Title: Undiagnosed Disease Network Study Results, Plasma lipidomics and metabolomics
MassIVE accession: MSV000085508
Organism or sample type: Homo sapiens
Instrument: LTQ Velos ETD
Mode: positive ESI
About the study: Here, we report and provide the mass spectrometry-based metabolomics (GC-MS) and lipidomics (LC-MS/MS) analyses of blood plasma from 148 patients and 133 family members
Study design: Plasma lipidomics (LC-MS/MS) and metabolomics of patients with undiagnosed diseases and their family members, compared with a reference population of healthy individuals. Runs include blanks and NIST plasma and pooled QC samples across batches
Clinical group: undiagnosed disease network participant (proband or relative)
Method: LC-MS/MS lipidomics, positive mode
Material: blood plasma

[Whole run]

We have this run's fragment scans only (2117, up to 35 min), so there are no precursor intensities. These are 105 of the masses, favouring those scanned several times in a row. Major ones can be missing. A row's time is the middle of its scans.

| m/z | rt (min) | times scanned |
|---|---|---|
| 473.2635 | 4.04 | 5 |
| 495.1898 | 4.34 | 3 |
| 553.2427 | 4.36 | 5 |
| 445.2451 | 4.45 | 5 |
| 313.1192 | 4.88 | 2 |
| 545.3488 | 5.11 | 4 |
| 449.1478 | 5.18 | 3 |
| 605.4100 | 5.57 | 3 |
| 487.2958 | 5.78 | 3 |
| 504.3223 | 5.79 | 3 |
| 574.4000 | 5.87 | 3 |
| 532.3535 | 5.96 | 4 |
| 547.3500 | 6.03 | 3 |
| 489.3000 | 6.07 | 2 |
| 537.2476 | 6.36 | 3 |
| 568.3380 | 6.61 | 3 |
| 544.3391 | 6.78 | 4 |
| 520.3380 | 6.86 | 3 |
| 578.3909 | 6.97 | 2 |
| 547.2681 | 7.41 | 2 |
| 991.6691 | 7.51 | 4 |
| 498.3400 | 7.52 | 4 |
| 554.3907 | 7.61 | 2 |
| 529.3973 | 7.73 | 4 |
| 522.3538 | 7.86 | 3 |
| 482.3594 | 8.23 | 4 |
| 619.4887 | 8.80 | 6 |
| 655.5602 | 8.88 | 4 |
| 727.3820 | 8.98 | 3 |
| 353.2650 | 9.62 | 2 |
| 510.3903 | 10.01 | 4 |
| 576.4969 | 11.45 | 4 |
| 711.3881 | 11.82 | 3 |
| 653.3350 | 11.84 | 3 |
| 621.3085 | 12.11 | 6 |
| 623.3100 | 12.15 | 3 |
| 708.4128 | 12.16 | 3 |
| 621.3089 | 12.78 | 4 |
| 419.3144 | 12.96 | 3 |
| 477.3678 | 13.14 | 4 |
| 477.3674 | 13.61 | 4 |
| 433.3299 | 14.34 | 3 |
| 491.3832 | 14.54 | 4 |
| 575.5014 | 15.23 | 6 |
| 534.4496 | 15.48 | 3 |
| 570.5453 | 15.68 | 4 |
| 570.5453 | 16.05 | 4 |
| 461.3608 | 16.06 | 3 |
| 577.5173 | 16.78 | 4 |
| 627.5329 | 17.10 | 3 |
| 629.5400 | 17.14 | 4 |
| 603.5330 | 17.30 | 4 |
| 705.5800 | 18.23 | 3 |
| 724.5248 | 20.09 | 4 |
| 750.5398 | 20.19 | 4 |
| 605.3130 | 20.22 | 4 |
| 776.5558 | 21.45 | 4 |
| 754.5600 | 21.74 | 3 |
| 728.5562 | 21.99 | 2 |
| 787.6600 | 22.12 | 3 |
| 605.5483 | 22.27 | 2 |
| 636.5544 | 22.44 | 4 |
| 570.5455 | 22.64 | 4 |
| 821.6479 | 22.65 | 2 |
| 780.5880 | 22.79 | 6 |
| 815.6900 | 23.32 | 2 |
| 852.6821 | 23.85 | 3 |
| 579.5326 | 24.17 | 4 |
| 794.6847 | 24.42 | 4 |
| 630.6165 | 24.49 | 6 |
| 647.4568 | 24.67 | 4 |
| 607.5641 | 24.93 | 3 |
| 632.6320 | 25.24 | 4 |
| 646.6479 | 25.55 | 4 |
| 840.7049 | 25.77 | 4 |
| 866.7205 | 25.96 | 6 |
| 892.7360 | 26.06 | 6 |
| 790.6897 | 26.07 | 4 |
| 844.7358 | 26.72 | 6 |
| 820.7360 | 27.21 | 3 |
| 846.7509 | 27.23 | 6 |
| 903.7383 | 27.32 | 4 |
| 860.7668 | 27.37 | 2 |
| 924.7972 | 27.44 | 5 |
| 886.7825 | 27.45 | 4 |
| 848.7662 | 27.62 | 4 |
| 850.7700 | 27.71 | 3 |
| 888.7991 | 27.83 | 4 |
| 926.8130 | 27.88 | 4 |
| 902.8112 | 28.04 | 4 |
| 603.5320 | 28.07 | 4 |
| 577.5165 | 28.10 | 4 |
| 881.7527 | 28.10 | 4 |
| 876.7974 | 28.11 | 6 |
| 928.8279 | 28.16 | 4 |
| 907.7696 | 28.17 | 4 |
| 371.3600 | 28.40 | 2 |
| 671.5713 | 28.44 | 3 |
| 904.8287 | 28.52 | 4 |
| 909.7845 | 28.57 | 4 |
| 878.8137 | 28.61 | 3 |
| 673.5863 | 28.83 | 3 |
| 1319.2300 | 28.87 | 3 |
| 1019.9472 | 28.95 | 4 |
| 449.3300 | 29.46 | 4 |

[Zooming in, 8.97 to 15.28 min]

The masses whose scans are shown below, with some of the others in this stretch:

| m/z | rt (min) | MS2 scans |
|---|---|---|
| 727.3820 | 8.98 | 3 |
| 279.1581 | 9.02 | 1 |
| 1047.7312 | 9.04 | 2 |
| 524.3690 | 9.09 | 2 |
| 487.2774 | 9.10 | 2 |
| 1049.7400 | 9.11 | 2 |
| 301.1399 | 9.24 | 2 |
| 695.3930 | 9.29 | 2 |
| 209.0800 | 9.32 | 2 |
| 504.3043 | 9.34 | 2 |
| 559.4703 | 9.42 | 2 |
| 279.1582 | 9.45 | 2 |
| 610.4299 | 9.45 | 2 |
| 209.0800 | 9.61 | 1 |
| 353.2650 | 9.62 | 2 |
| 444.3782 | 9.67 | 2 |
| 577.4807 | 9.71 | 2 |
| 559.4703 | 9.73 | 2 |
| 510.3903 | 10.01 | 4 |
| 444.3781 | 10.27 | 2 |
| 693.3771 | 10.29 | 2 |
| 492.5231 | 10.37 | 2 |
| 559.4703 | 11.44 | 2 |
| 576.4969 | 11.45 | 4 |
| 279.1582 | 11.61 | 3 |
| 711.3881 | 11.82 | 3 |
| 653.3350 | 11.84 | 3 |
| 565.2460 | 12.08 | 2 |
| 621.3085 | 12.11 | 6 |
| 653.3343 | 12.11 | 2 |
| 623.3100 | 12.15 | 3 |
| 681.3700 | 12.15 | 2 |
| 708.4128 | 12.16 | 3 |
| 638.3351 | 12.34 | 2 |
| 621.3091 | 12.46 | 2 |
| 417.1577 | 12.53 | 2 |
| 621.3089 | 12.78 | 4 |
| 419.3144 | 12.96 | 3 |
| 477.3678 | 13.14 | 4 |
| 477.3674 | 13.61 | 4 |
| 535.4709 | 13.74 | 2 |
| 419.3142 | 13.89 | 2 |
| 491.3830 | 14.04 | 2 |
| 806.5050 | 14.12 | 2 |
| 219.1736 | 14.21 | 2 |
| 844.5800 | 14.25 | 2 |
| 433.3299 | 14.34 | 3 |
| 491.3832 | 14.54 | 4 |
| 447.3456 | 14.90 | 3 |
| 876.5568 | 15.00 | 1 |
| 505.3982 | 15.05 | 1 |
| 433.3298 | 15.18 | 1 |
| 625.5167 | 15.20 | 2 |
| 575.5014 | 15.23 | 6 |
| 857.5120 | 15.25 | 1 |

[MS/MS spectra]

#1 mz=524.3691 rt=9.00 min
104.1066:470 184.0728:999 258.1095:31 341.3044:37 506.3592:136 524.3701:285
LPC 18:0, C26H54NO7P, [M+H]+; lysophosphatidylcholine by its class-specific fragments.
Fragment ions:
- 524.3701: C26H55NO7P+ (precursor)
- 506.3592: C26H53NO6P+ loss of H2O
- 184.0728: C5H15NO4P+
- 104.1066: C5H14NO+

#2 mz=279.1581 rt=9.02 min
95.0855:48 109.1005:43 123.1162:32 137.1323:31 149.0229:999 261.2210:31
[M+H]+ of C16H22O4; a weak lead is Dibutyl phthalate, CCCCOC(=O)c1ccccc1C(=O)OCCCC or something close to it. Class: Benzene and substituted derivatives.
Fragment ions:
- 149.0229: C8H5O3+
- 109.1005: C8H13+
- 95.0855: C7H11+

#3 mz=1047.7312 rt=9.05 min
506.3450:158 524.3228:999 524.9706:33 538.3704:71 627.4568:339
Comes out with scan 1, and together they fit one molecule, C26H54NO7P, as [M+H]+ there and [2M+H]+ here. The ion is then C52H109N2O14P2+.

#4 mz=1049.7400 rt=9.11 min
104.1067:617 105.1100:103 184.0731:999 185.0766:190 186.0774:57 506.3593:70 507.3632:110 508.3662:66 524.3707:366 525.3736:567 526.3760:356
Ion formula probably C52H109N2O14P2+. What was isolated is the M+2 isotope of that ion.

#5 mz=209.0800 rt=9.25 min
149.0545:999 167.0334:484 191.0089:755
Ion formula C11H13O4+; adduct and structure open. Much of the strong signal is not assigned to this ion.

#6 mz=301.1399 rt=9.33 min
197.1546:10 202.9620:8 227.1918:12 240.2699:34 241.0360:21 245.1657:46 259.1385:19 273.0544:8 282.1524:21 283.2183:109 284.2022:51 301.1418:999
Ion formula probably C16H22NaO4+. A better scan would help confirm this.

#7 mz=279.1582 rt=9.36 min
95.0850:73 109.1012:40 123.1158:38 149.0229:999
[M+H]+ of C16H22O4; a weak lead is Dibutyl phthalate, CCCCOC(=O)c1ccccc1C(=O)OCCCC or something close to it. Class: Benzene and substituted derivatives.
Fragment ions:
- 149.0229: C8H5O3+
- 109.1012: C8H13+
- 95.0850: C7H11+

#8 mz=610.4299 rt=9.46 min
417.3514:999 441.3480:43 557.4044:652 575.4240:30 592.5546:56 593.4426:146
Likely formula C34H56O8 ([M+NH4]+, ion C34H60NO8+). Class: Prenol lipids. A better scan would help confirm this.
Structure candidates for C34H56O8 [M+NH4]+, most likely first:
- Cc1c(OC2OC(C(=O)O)C(O)C(O)C2O)cc2c(c1C)OC(C)(CCCC(C)CCCC(C)CCCC(C)C)CC2 (in silico) 0.16
- Cc1cc(OC2OC(C(=O)O)C(O)C(O)C2O)c(C)c2c1OC(C)(CCCC(C)CCCC(C)CCCC(C)C)CC2 (in silico) 0.03
- none of these 0.81
Fragment ions:
- 557.4044: C31H57O8+ loss of C3H3N
- 417.3514: C31H45+

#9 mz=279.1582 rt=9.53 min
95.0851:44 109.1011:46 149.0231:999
[M+H]+ of C16H22O4; a weak lead is Dibutyl phthalate, CCCCOC(=O)c1ccccc1C(=O)OCCCC or something close to it.
Fragment ions:
- 149.0231: C8H5O3+
- 109.1011: C8H13+
- 95.0851: C7H11+

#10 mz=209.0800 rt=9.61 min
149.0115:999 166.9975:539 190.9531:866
Ion formula probably C11H13O4+. Much of the strong signal is not assigned to this ion.

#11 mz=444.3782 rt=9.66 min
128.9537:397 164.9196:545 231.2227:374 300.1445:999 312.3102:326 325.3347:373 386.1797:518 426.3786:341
Ion formula probably C24H50N3O4+. A better scan would help confirm this.

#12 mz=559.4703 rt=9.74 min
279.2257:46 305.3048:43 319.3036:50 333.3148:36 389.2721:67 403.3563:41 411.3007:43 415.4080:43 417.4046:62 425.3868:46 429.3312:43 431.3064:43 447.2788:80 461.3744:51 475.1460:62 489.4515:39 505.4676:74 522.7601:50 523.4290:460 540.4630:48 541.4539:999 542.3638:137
Ion formula probably C36H63O4+.

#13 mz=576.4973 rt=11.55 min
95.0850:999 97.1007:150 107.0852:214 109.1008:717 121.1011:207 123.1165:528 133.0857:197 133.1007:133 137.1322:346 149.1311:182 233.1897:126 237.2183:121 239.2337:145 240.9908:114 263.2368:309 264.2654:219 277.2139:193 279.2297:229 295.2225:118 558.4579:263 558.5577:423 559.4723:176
Likely formula C36H62O4 ([M+NH4]+, ion C36H66NO4+).
Fragment ions:
- 559.4723: C36H63O4+ loss of NH3
- 263.2368: C18H31O+
- 233.1897: C16H25O+
- 137.1322: C10H17+
- 133.1007: C10H13+
- 123.1165: C9H15+
- 121.1011: C9H13+
- 109.1008: C8H13+
- 107.0852: C8H11+
- 97.1007: C7H13+
- 95.0850: C7H11+

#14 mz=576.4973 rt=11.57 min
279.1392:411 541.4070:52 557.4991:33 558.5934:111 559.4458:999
Ion formula C36H66NO4+; adduct and structure open. A better scan would help confirm this. Much of the strong signal is not assigned to this ion.

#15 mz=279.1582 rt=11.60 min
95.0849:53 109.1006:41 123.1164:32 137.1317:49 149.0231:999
[M+H]+ of C16H22O4; a weak lead is Dibutyl phthalate, CCCCOC(=O)c1ccccc1C(=O)OCCCC or something close to it. Class: Benzene and substituted derivatives.
Fragment ions:
- 149.0231: C8H5O3+
- 137.1317: C10H17+
- 109.1006: C8H13+
- 95.0849: C7H11+

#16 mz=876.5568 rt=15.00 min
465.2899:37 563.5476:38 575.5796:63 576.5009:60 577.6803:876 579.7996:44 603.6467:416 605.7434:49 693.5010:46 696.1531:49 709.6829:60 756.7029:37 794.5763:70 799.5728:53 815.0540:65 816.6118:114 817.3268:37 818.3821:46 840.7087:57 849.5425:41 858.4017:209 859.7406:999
Ion formula probably C45H83NO13P+. Much of the strong signal is not assigned to this ion.

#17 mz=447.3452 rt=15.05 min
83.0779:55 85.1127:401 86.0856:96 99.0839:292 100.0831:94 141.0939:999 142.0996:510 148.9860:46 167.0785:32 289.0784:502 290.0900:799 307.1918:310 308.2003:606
Ion formula probably C28H47O4+. A better scan would help confirm this. Much of the strong signal is not assigned to this ion.

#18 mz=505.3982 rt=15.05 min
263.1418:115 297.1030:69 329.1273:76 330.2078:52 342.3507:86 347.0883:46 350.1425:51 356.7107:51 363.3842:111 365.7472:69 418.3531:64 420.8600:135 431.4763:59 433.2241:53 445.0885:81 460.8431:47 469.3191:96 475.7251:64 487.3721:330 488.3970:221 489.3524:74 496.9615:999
Ion formula probably C30H53N2O4+. A better scan would help confirm this.

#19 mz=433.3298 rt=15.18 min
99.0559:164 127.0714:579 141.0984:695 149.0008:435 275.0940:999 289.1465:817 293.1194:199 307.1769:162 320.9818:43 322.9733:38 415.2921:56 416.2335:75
Ion formula probably C27H45O4+. A better scan would help confirm this. Much of the strong signal is not assigned to this ion.

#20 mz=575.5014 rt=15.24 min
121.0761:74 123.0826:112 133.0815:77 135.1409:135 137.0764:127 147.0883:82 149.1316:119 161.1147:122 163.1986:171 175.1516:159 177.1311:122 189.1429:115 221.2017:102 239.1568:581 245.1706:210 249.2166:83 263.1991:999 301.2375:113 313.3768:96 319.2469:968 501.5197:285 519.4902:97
Ion formula probably C37H67O4+.

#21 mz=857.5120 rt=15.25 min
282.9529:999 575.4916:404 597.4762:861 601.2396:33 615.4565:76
Ion formula C43H79NaO13P+; adduct and structure open. Class: Glycerophospholipids. A better scan would help confirm this.

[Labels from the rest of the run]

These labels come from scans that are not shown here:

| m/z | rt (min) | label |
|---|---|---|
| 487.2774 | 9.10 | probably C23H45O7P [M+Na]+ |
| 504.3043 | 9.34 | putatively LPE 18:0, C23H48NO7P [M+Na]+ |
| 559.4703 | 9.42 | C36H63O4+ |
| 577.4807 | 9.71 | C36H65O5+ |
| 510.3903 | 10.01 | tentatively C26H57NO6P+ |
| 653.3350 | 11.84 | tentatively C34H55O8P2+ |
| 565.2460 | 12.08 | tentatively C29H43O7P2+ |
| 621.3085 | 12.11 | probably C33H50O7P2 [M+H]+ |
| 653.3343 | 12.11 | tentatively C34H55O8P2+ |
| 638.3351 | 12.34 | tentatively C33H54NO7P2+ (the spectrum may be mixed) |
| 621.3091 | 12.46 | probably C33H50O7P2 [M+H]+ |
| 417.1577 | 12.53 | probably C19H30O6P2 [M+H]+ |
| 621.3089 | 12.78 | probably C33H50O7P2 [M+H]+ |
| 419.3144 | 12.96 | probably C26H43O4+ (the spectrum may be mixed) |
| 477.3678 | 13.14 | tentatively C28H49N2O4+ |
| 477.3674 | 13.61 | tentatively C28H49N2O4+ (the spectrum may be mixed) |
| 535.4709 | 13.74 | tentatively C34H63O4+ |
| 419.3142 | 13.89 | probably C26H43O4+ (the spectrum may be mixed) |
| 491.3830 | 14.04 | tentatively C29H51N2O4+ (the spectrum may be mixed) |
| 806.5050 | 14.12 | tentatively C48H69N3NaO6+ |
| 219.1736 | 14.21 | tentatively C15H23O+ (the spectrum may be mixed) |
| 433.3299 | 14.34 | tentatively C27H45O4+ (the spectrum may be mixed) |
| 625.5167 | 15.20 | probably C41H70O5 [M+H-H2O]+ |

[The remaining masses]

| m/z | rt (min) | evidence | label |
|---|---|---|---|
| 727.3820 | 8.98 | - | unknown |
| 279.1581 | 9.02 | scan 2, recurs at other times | tentatively Dibutyl phthalate or an isomer, C16H22O4 [M+H]+, usually a lab contaminant (perhaps background, or a peak's tail) |
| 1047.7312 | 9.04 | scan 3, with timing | probably [2M+H]+ of the molecule that gives 524.3690 (LPC 18:0) |
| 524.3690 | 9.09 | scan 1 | LPC 18:0, C26H54NO7P [M+H]+ |
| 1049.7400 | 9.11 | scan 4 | perhaps an isotope peak of C52H109N2O14P2+ |
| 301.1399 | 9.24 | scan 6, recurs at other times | tentatively C16H22NaO4+ (perhaps background, or a peak's tail) |
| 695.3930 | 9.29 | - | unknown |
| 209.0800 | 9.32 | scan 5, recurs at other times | probably C11H13O4+ (the spectrum may be mixed) (perhaps background, or a peak's tail) |
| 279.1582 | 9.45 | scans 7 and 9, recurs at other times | tentatively Dibutyl phthalate or an isomer, C16H22O4 [M+H]+, usually a lab contaminant (perhaps background, or a peak's tail) |
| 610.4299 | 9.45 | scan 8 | probably C34H56O8 [M+NH4]+ |
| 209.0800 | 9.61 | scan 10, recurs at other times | tentatively C11H13O4+ (the spectrum may be mixed) (perhaps background, or a peak's tail) |
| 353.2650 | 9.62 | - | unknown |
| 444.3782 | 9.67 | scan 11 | tentatively C24H50N3O4+ |
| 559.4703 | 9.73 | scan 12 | tentatively C36H63O4+ |
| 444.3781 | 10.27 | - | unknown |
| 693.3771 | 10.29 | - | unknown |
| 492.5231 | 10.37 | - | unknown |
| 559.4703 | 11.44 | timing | probably [M+H]+ of the molecule that gives 576.4969 (C36H62O4) |
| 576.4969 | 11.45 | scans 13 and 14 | probably C36H62O4 [M+NH4]+ |
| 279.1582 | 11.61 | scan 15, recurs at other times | tentatively Dibutyl phthalate or an isomer, C16H22O4 [M+H]+, usually a lab contaminant (perhaps background, or a peak's tail) |
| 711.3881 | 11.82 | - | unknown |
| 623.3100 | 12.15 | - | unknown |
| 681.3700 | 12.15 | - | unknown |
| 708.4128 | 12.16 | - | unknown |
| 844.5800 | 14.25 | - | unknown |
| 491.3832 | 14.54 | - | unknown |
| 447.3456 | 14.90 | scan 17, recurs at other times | tentatively C28H47O4+ (the spectrum may be mixed) (perhaps background, or a peak's tail) |
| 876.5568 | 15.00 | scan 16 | tentatively C45H83NO13P+ (the spectrum may be mixed) |
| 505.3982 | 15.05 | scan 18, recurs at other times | tentatively C30H53N2O4+ (perhaps background, or a peak's tail) |
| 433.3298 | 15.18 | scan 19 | tentatively C27H45O4+ (the spectrum may be mixed) |
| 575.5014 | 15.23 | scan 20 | tentatively C37H67O4+ |
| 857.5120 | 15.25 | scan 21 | probably C43H79NaO13P+ |

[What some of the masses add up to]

- At 9.09 min, 2 masses probably come from one molecule, LPC 18:0 (C26H54NO7P): 524.3690 [M+H]+ and 1047.7312 [2M+H]+.
- At 11.45 min, 2 masses probably come from one molecule, C36H62O4: 576.4969 [M+NH4]+ and 559.4703 [M+H]+.